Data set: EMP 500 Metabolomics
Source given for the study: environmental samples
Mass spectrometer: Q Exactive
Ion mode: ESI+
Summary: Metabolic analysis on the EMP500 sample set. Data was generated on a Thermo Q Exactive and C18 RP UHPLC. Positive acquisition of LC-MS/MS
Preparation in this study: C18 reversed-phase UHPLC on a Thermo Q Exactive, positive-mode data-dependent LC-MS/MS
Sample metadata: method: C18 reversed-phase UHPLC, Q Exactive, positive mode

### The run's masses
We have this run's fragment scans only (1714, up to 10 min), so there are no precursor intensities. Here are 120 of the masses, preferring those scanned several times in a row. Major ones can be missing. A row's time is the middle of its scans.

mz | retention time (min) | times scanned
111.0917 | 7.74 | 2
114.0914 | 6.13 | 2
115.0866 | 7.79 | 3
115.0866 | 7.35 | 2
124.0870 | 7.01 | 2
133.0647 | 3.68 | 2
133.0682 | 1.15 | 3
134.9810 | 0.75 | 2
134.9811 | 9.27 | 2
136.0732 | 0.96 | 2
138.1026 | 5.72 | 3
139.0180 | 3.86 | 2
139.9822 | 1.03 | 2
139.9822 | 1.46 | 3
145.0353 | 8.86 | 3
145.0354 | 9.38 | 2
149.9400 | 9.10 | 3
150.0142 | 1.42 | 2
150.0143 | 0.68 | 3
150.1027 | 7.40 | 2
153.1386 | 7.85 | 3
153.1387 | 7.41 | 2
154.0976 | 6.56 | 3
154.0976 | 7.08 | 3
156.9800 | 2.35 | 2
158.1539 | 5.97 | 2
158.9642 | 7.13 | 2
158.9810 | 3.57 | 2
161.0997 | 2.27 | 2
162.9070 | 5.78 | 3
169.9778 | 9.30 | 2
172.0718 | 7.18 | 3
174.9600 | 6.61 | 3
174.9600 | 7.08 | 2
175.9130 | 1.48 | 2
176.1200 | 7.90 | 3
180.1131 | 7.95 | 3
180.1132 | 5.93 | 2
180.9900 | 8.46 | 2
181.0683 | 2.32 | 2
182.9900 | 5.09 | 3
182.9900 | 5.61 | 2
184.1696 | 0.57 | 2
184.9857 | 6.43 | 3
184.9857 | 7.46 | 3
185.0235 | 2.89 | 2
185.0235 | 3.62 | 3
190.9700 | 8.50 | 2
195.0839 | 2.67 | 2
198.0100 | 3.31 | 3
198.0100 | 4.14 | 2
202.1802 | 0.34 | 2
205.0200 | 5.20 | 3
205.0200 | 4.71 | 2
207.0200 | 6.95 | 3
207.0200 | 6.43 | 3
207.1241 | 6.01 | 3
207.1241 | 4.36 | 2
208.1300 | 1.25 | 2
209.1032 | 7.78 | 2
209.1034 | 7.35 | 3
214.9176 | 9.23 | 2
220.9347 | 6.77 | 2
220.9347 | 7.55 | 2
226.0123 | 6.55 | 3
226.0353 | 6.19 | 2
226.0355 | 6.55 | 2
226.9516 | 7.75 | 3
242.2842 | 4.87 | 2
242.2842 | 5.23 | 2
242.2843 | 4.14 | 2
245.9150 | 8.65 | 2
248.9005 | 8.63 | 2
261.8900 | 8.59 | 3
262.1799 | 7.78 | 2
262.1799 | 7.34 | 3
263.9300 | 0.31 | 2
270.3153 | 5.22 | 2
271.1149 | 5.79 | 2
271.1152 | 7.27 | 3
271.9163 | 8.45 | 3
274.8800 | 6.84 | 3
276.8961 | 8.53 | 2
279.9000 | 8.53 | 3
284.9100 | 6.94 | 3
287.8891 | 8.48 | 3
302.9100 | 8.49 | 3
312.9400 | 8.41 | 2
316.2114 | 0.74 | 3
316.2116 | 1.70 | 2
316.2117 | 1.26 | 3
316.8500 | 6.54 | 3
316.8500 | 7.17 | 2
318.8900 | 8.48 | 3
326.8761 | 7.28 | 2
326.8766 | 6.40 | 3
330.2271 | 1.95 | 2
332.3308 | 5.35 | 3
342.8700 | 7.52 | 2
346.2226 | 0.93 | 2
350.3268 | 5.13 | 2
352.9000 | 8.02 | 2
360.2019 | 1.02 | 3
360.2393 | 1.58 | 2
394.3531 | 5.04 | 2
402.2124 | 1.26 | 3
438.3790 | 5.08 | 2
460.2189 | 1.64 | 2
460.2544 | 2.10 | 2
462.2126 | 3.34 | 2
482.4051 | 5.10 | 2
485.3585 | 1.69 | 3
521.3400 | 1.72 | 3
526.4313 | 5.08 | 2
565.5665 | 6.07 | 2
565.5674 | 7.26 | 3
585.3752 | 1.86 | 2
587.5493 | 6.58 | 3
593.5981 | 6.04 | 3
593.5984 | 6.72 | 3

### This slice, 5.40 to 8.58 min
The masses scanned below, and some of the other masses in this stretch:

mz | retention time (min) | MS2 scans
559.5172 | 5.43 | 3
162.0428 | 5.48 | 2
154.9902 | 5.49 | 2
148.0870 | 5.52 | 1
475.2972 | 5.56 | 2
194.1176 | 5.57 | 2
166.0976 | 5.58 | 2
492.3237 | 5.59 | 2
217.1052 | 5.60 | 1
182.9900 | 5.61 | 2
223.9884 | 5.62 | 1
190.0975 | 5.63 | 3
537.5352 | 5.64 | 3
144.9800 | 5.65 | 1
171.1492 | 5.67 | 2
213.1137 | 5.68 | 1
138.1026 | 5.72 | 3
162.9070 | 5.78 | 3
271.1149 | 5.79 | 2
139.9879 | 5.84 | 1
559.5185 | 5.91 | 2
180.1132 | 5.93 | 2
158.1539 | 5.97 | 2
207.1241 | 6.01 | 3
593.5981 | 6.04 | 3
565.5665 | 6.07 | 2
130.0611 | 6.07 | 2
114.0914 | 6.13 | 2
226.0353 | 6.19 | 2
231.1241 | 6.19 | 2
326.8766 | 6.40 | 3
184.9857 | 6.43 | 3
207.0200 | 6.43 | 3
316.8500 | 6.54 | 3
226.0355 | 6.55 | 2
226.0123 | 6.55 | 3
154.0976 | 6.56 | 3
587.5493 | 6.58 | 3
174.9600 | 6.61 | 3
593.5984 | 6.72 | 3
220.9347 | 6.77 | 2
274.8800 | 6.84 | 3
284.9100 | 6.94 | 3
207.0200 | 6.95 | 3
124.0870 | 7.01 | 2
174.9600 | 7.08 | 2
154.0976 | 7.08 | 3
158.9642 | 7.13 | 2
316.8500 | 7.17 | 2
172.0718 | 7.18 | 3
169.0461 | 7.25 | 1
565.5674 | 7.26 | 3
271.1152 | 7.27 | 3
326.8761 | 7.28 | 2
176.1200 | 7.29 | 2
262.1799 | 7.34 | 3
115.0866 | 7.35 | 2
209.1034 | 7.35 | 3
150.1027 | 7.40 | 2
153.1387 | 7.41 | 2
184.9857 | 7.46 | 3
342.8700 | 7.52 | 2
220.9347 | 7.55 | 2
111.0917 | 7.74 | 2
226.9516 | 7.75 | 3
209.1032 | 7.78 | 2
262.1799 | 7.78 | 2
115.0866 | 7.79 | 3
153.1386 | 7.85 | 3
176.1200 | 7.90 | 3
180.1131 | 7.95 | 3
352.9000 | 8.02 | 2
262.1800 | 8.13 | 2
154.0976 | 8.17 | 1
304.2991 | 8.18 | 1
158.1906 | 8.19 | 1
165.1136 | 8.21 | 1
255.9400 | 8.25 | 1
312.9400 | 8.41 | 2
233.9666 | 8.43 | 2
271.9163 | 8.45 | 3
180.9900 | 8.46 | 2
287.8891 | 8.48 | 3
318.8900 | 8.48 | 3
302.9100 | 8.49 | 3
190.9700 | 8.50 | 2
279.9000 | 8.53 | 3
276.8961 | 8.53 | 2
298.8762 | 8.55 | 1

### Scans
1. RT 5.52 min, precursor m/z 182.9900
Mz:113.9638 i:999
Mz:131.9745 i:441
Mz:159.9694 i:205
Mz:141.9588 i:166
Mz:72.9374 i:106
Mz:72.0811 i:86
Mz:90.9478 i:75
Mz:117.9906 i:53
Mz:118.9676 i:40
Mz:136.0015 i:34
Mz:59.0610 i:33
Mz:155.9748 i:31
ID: Reads as inorganic or metal-containing ion. (p = 0.80)

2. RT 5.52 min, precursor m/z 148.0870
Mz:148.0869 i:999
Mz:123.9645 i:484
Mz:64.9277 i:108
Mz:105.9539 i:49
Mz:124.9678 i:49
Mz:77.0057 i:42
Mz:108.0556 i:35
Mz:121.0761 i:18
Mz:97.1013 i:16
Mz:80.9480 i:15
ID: Best ion formula, uncertain: C8H10N3+. A better scan would help confirm this.

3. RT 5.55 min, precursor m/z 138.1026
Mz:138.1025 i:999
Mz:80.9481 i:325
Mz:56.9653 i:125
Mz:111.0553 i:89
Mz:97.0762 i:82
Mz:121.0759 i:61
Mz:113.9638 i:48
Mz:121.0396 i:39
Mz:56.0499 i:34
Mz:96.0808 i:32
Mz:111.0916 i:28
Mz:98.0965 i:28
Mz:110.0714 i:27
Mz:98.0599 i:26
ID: Best ion formula, uncertain: C7H12N3+.

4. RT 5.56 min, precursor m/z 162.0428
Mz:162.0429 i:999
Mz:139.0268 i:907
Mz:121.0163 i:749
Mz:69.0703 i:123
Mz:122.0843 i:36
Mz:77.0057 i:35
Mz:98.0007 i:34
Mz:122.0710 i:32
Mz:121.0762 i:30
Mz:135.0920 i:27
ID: Probably not a sample metabolite as such: calcium adduct ion, CaC2H10N4O2+. (p = 0.67)

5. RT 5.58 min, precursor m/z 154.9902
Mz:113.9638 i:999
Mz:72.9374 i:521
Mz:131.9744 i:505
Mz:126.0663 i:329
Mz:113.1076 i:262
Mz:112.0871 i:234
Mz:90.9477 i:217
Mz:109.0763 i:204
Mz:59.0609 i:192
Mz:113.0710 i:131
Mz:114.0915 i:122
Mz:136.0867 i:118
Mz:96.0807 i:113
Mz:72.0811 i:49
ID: Probably not a sample metabolite as such: iron adduct ion, FeC4H7N2O+. (p = 0.93)

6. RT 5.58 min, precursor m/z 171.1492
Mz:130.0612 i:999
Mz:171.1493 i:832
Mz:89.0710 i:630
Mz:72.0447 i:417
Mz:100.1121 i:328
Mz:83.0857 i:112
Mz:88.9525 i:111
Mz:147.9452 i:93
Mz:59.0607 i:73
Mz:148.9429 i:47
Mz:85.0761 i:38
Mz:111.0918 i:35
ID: C9H19N2O+; most likely C9H18N2O as [M+H]+. No structure assigned. (p = 0.90).
Fragment ions: 59.0607 C2H7N2+; 72.0447 C3H6NO+ (loss of C6H13N); 83.0857 C6H11+ (loss of C3H8N2O); 89.0710 C3H9N2O+ (loss of C6H10); 100.1121 C6H14N+ (loss of C3H5NO); 171.1493 precursor
Chance of each structure for C9H18N2O [M+H]+: 21% 3-amino-N-cyclohexylpropanamide, NCCC(=O)NC1CCCCC1; 5% 3-amino-N-(1-methylcyclopentyl)propanamide, CC1(NC(=O)CCN)CCCC1; 3% 2-amino-N-cyclohexylpropanamide, CC(N)C(=O)NC1CCCCC1; 3% 3-Cyclohexyl-1,1-dimethylurea, CN(C)C(=O)NC1CCCCC1; 68% other

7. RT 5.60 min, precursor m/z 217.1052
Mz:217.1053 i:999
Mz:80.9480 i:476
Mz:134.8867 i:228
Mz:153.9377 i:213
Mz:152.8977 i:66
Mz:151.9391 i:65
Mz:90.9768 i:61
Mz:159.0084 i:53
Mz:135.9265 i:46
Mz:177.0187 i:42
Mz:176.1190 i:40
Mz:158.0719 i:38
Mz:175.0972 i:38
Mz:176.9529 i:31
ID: Reads as inorganic or metal-containing ion. A better scan would help confirm this. (p = 0.78)

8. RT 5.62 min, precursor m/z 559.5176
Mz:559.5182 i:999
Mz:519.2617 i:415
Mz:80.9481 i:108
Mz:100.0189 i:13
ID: Ion formula C34H68N2NaO2+; adduct and structure open. This ion alone may not settle the call.

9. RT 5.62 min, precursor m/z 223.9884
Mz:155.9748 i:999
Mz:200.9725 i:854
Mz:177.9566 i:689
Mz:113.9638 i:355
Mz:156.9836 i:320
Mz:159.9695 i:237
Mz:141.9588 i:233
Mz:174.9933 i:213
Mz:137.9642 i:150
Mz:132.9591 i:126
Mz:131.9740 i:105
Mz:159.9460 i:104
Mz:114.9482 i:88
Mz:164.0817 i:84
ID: Reads as inorganic or metal-containing ion. (p = 0.80)

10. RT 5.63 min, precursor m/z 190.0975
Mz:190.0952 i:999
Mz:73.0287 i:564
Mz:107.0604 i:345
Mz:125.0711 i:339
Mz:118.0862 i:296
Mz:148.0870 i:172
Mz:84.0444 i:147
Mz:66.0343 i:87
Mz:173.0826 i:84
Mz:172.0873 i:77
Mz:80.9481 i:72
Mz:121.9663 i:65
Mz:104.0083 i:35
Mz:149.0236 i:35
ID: Neutral losses: H2O to 172.0873, C2H2O to 148.0870. Low-mass fragments fit 148.0870 C8H10N3+, 107.0604 C6H7N2+, 84.0444 C4H6NO+, 66.0343 C4H4N+.

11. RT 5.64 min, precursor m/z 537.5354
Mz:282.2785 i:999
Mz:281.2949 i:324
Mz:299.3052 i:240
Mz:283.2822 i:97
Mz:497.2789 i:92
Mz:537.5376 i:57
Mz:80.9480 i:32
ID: Tentatively N-[2-(hexadecanoylamino)ethyl]hexadecanamide, CCCCCCCCCCCCCCCC(=O)NCCNC(=O)CCCCCCCCCCCCCCC or a related isomer (C34H68N2O2, [M+H]+). (p = 0.68). Likely class: Fatty Acyls.
Fragment ions: 281.2949 C18H37N2+; 282.2785 C18H36NO+; 299.3052 C18H39N2O+; 537.5376 precursor

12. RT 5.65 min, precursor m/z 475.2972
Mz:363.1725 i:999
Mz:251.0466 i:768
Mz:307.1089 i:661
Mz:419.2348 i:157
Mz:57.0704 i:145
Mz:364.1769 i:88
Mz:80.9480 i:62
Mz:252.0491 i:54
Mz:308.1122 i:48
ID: C28H44O4P+; most likely C28H43O4P as [M+H]+. No structure assigned. (p = 0.90). Likely class: Organic phosphoric acids and derivatives.
Fragment ions: 57.0704 C4H9+; 251.0466 C12H12O4P+; 307.1089 C16H20O4P+; 363.1725 C20H28O4P+; 419.2348 C24H36O4P+ (loss of C4H8)

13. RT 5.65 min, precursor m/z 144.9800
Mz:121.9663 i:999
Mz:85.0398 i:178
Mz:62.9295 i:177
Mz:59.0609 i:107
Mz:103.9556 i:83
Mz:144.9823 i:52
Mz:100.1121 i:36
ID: Reads as inorganic or metal-containing ion. A better scan would help confirm this. (p = 0.76)

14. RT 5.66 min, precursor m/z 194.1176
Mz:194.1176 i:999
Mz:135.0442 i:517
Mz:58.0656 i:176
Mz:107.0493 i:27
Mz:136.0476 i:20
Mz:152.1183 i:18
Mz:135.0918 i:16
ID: C11H16NO2+; most likely C11H16NO2 as [M]+. No structure assigned. (p = 0.87).
Fragment ions: 58.0656 C3H8N+; 107.0493 C7H7O+ (loss of C4H9NO); 135.0442 C8H7O2+ (loss of C3H9N); 194.1176 precursor
Chance of each structure for C11H16NO2 [M]+: 57% (4-carboxyphenyl)methyl-trimethylazanium, C[N+](C)(C)Cc1ccc(C(=O)O)cc1; 6% (3-carboxyphenyl)methyl-trimethylazanium, C[N+](C)(C)Cc1cccc(C(=O)O)c1; 37% other

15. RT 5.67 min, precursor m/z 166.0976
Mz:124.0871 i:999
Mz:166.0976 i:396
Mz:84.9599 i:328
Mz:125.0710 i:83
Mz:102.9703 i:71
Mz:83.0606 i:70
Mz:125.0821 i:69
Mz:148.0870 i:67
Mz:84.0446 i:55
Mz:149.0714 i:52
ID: Best ion formula, uncertain: C8H12N3O+. (p = 0.68).
Fragment ions: 83.0606 C4H7N2+ (loss of C4H5NO); 84.0446 C4H6NO+ (loss of C4H6N2); 124.0871 C6H10N3+ (loss of C2H2O); 125.0710 C6H9N2O+ (loss of C2H3N); 148.0870 C8H10N3+ (loss of H2O); 149.0714 C8H9N2O+ (loss of NH3); 166.0976 precursor
Chance of each structure for C8H11N3O [M+H]+: 4% N-(4,6-dimethylpyrimidin-2-yl)acetamide, CC(=O)Nc1nc(C)cc(C)n1; 3% 1-(4,6-dimethyl-1,3,5-triazin-2-yl)propan-2-one, CC(=O)Cc1nc(C)nc(C)n1; 3% N-(2,6-dimethylpyrimidin-4-yl)acetamide, CC(=O)Nc1cc(C)nc(C)n1 (in silico); 90% other

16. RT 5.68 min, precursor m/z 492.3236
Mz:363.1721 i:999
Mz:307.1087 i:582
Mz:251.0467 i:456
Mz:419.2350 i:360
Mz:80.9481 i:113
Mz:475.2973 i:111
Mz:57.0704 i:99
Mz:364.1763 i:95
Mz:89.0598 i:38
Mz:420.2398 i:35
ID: Appears at about the same time as scan 12, and the two masses fit one molecule, C28H43O4P, as [M+H]+ there and [M+NH4]+ here. Tentatively bis(2,4-ditert-butylphenyl) hydrogen phosphate, CC(C)(C)c1ccc(OP(=O)(O)Oc2ccc(C(C)(C)C)cc2C(C)(C)C)c(C(C)(C)C)c1 (C28H43O4P, [M+NH4]+). (p = 0.64). Likely class: Organic phosphoric acids and derivatives.
Fragment ions: 57.0704 C4H9+; 251.0467 C12H12O4P+; 307.1087 C16H20O4P+; 363.1721 C20H28O4P+; 419.2350 C24H36O4P+ (loss of C4H11N); 475.2973 C28H44O4P+ (loss of NH3)
Chance of each structure for C28H43O4P [M+NH4]+: 64% bis(2,4-ditert-butylphenyl) hydrogen phosphate, CC(C)(C)c1ccc(OP(=O)(O)Oc2ccc(C(C)(C)C)cc2C(C)(C)C)c(C(C)(C)C)c1; 4% bis(2,6-ditert-butylphenyl) hydrogen phosphate, CC(C)(C)c1cccc(C(C)(C)C)c1OP(=O)(O)Oc1c(C(C)(C)C)cccc1C(C)(C)C; 3% bis(3,5-ditert-butylphenyl) hydrogen phosphate, CC(C)(C)c1cc(OP(=O)(O)Oc2cc(C(C)(C)C)cc(C(C)(C)C)c2)cc(C(C)(C)C)c1; 29% other

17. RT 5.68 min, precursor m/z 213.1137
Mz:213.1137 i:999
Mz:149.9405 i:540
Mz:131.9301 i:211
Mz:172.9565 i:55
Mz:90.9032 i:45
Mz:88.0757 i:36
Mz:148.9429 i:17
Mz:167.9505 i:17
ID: Reads as inorganic or metal-containing ion. (p = 0.80)

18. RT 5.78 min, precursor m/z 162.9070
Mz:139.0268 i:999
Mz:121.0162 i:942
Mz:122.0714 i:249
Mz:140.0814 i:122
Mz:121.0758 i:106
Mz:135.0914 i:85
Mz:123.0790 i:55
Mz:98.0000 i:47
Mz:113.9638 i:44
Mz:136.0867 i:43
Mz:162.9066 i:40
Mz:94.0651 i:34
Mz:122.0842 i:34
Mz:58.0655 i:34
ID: Unassigned.

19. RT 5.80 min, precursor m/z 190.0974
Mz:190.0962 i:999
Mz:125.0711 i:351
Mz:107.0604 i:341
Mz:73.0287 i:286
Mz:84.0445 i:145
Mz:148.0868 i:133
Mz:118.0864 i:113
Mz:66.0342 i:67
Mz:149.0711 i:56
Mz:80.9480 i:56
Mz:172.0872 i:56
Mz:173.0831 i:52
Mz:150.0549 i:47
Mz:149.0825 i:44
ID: Neutral losses: H2O to 172.0872, C2H2O to 148.0868. Low-mass fragments fit 148.0868 C8H10N3+, 107.0604 C6H7N2+, 84.0445 C4H6NO+, 66.0342 C4H4N+.

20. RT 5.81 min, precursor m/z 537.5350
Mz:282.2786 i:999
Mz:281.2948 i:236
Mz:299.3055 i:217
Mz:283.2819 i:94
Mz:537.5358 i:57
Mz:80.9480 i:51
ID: Tentatively N-[2-(hexadecanoylamino)ethyl]hexadecanamide, CCCCCCCCCCCCCCCC(=O)NCCNC(=O)CCCCCCCCCCCCCCC or a related isomer (C34H68N2O2, [M+H]+). (p = 0.68). Likely class: Fatty Acyls.
Fragment ions: 281.2948 C18H37N2+; 282.2786 C18H36NO+; 299.3055 C18H39N2O+; 537.5358 precursor

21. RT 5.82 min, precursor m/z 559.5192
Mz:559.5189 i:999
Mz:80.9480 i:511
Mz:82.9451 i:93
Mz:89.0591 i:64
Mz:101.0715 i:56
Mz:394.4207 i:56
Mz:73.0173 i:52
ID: Ion formula C34H68N2NaO2+; adduct and structure open. This ion alone may not settle the call.

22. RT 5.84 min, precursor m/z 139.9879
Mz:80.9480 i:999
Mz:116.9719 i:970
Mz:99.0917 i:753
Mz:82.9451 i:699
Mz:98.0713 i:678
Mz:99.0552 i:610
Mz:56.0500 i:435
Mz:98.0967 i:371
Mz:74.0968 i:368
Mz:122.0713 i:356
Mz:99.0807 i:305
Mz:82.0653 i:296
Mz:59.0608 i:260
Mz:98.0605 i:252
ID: No confident match or formula.

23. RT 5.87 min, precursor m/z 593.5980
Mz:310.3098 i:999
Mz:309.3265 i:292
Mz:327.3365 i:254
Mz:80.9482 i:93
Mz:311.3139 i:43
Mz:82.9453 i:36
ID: Likely CCCCCCCCCCCCCCCCCC(=O)NCCNC(=O)CCCCCCCCCCCCCCCCC or a close isomer (C38H76N2O2, [M+H]+). (p = 0.75). Likely class: Fatty Acyls.
Fragment ions: 309.3265 C20H41N2+; 310.3098 C20H40NO+; 327.3365 C20H43N2O+

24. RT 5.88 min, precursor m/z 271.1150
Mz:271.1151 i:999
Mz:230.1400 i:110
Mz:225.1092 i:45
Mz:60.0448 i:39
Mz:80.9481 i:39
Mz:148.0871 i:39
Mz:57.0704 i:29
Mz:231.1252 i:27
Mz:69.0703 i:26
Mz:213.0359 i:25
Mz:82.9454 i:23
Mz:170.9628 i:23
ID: Reads as inorganic or metal-containing ion. A better scan would help confirm this. (p = 0.78)

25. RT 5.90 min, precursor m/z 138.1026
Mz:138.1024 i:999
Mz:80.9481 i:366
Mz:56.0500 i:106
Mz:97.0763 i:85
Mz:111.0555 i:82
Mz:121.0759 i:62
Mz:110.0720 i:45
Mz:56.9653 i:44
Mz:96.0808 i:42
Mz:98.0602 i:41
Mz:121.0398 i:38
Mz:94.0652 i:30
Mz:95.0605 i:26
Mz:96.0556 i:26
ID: Best ion formula, uncertain: C7H12N3+.

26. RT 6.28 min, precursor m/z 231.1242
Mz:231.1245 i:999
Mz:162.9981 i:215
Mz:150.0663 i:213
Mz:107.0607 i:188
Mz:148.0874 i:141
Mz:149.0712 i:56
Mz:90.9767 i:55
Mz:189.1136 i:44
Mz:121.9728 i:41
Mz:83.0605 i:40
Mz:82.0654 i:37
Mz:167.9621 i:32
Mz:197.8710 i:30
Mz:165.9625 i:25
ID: C12H15N4O+; most likely C12H14N4O as [M+H]+. No structure assigned. A better scan would help confirm this. (p = 0.88).
Fragment ions: 82.0654 C5H8N+; 83.0605 C4H7N2+; 107.0607 C6H7N2+; 148.0874 C8H10N3+ (loss of C4H5NO); 149.0712 C8H9N2O+ (loss of C4H6N2); 150.0663 C7H8N3O+ (loss of C5H7N); 189.1136 C10H13N4+ (loss of C2H2O); 231.1245 precursor

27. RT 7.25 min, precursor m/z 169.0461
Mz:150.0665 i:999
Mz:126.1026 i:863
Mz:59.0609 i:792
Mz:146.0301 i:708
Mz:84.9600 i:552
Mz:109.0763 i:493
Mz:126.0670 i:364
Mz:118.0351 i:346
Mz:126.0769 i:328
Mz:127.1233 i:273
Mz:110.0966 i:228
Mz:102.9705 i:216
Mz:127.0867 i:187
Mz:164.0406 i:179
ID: Not annotated.

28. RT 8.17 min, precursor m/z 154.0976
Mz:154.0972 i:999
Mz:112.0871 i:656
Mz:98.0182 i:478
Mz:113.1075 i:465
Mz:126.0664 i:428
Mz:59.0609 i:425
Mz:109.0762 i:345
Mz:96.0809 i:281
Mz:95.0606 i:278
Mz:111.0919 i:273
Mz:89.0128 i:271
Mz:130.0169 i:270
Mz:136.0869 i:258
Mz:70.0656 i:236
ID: Ion formula C7H12N3O+; adduct and structure open. (p = 0.94).
Fragment ions: 59.0609 C2H7N2+ (loss of C5H5NO); 70.0656 C4H8N+ (loss of C3H4N2O); 95.0606 C5H7N2+ (loss of C2H5NO); 96.0809 C6H10N+ (loss of CH2N2O); 109.0762 C6H9N2+ (loss of CH3NO); 111.0919 C6H11N2+ (loss of HNCO); 112.0871 C5H10N3+ (loss of C2H2O); 126.0664 C5H8N3O+ (loss of C2H4); 136.0869 C7H10N3+ (loss of H2O); 154.0972 precursor

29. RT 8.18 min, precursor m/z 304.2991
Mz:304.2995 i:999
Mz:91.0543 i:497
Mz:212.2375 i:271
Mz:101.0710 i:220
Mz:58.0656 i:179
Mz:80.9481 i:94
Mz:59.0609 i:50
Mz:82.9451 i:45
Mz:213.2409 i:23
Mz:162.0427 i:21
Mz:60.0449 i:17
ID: Benzododecinium, CCCCCCCCCCCC[N+](C)(C)Cc1ccccc1 or a close isomer (C21H38N, [M]+). (p = 0.94). Likely class: Benzene and substituted derivatives.
Fragment ions: 58.0656 C3H8N+; 91.0543 C7H7+; 212.2375 C14H30N+ (loss of C7H8); 304.2995 precursor
Chance of each structure for C21H38N [M]+: 47% Benzododecinium, CCCCCCCCCCCC[N+](C)(C)Cc1ccccc1; 53% other

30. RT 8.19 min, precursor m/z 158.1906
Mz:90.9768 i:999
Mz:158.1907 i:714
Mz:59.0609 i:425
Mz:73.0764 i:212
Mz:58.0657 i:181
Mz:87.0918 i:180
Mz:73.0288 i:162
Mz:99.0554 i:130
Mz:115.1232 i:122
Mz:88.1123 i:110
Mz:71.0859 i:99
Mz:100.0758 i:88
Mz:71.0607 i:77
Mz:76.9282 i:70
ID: C10H24N+; most likely C10H23N as [M+H]+. No structure assigned. Some main peaks are unassigned, so the spectrum may be mixed.

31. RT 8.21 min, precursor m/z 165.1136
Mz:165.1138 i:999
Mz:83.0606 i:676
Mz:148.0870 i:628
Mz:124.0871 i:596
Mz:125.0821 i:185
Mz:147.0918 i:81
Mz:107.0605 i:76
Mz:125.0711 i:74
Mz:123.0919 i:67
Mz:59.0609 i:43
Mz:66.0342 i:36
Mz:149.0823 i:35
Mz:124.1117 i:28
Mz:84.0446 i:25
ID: Ion formula C8H13N4+; adduct and structure open. (p = 1.00).
Fragment ions: 59.0609 C2H7N2+; 66.0342 C4H4N+ (loss of C4H9N3); 83.0606 C4H7N2+ (loss of C4H6N2); 107.0605 C6H7N2+ (loss of C2H6N2); 123.0919 C7H11N2+ (loss of CH2N2); 124.0871 C6H10N3+ (loss of C2H3N); 125.0821 C5H9N4+ (loss of C3H4); 148.0870 C8H10N3+ (loss of NH3); 149.0823 C7H9N4+ (loss of CH4); 165.1138 precursor

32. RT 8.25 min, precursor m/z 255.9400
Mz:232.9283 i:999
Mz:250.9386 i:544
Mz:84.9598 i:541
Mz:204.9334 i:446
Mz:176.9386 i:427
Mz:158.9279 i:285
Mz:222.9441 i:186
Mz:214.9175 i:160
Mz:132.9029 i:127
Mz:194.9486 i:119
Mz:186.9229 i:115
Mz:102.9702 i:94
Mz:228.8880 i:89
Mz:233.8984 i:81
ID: Reads as inorganic or metal-containing ion. (p = 0.80)

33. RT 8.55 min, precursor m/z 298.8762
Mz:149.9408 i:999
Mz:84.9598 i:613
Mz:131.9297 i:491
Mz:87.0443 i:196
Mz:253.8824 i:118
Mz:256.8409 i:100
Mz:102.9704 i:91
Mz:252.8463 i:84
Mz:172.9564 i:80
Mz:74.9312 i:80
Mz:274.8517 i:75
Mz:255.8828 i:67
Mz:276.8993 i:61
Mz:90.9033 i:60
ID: Reads as inorganic or metal-containing ion. (p = 0.80)

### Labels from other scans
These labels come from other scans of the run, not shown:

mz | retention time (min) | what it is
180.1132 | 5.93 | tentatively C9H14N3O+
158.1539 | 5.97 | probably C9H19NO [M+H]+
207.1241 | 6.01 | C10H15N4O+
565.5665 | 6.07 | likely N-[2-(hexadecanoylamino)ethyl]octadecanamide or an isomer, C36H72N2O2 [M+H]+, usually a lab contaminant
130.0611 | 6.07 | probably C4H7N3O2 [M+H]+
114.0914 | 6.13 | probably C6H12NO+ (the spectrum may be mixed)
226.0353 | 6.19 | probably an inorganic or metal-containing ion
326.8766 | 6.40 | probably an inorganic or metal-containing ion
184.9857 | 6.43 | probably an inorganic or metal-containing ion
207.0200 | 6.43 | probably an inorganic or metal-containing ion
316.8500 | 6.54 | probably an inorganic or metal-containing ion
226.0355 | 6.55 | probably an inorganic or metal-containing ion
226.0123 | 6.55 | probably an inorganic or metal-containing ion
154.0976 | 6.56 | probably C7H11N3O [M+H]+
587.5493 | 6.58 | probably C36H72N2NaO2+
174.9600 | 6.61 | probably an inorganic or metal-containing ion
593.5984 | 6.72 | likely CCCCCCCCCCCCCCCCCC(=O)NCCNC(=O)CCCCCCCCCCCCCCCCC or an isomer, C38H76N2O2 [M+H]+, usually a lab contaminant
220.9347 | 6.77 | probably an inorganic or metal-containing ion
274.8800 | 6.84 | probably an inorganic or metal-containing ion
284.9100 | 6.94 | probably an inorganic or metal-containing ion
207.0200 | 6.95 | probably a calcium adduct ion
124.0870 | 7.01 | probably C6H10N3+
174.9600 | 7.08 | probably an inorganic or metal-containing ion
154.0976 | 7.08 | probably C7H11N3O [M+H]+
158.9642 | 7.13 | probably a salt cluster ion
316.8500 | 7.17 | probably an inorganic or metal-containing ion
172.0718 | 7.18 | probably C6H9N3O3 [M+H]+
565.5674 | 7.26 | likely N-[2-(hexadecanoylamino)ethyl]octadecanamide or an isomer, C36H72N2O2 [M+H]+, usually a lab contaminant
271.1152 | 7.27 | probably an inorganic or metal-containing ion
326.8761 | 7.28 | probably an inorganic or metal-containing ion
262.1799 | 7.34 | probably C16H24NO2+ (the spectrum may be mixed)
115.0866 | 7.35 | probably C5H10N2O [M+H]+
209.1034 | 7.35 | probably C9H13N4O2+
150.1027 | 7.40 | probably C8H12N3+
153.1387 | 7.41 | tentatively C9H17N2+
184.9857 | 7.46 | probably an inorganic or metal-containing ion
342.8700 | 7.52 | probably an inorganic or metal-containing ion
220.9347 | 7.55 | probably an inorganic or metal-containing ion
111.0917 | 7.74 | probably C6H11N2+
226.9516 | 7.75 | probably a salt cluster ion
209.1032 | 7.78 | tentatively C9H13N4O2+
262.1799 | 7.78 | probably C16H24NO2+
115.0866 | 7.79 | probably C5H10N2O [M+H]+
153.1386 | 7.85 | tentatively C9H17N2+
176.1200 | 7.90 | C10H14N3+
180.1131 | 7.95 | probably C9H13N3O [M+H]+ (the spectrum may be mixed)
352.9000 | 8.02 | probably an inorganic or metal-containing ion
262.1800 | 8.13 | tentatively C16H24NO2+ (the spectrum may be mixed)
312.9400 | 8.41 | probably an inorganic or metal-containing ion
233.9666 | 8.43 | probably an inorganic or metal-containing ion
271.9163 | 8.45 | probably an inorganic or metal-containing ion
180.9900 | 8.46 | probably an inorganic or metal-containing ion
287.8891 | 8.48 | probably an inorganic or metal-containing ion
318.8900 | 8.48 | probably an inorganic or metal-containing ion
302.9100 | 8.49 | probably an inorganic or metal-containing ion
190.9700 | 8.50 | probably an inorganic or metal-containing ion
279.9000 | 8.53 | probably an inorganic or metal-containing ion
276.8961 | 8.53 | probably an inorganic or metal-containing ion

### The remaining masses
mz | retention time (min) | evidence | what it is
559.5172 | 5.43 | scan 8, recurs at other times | probably C34H68N2NaO2+ (perhaps background, or a peak's tail)
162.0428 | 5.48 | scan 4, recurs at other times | probably a calcium adduct ion (perhaps background, or a peak's tail)
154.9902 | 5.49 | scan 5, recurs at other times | probably an iron adduct ion (perhaps background, or a peak's tail)
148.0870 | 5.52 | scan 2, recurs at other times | tentatively C8H10N3+ (perhaps background, or a peak's tail)
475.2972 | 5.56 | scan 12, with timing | probably [M+H]+ of the molecule that gives 492.3237 (C28H43O4P), usually a lab contaminant
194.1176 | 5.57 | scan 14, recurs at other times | probably C11H16NO2 [M]+ (perhaps background, or a peak's tail)
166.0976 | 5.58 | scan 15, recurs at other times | tentatively C8H12N3O+ (perhaps background, or a peak's tail)
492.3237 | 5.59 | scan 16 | tentatively bis(2,4-ditert-butylphenyl) hydrogen phosphate, C28H43O4P [M+NH4]+, usually a lab contaminant
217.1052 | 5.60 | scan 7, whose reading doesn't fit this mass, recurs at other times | not assigned (perhaps background, or a peak's tail)
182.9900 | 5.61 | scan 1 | probably an inorganic or metal-containing ion
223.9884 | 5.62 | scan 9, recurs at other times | probably an inorganic or metal-containing ion (perhaps background, or a peak's tail)
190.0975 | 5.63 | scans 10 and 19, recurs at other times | not assigned (perhaps background, or a peak's tail)
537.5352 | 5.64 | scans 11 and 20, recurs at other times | tentatively N-[2-(hexadecanoylamino)ethyl]hexadecanamide or an isomer, C34H68N2O2 [M+H]+, usually a lab contaminant (perhaps background, or a peak's tail)
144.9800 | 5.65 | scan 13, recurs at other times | probably an inorganic or metal-containing ion (perhaps background, or a peak's tail)
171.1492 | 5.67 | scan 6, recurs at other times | probably C9H18N2O [M+H]+ (perhaps background, or a peak's tail)
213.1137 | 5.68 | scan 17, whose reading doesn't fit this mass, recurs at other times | not assigned (perhaps background, or a peak's tail)
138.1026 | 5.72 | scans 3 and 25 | tentatively C7H12N3+
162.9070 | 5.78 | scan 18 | not assigned
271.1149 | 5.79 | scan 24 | probably an inorganic or metal-containing ion
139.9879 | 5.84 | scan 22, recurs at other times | not assigned (perhaps background, or a peak's tail)
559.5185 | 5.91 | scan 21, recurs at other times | probably C34H68N2NaO2+ (perhaps background, or a peak's tail)
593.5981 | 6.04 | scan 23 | likely CCCCCCCCCCCCCCCCCC(=O)NCCNC(=O)CCCCCCCCCCCCCCCCC or an isomer, C38H76N2O2 [M+H]+, usually a lab contaminant
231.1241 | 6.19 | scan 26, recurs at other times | probably C12H14N4O [M+H]+ (perhaps background, or a peak's tail)
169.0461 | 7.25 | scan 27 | not assigned
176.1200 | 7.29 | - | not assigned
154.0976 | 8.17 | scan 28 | C7H12N3O+
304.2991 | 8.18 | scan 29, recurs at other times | Benzododecinium or an isomer, C21H38N [M]+, usually a lab contaminant (perhaps background, or a peak's tail)
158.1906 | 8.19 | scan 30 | probably C10H23N [M+H]+ (the spectrum may be mixed)
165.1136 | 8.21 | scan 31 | C8H13N4+
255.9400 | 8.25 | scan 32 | probably an inorganic or metal-containing ion
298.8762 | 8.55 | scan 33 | probably an inorganic or metal-containing ion

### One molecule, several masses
- At 5.59 min, 2 masses probably come from one molecule, tentatively bis(2,4-ditert-butylphenyl) hydrogen phosphate (C28H43O4P), usually a lab contaminant: 492.3237 [M+NH4]+ and 475.2972 [M+H]+.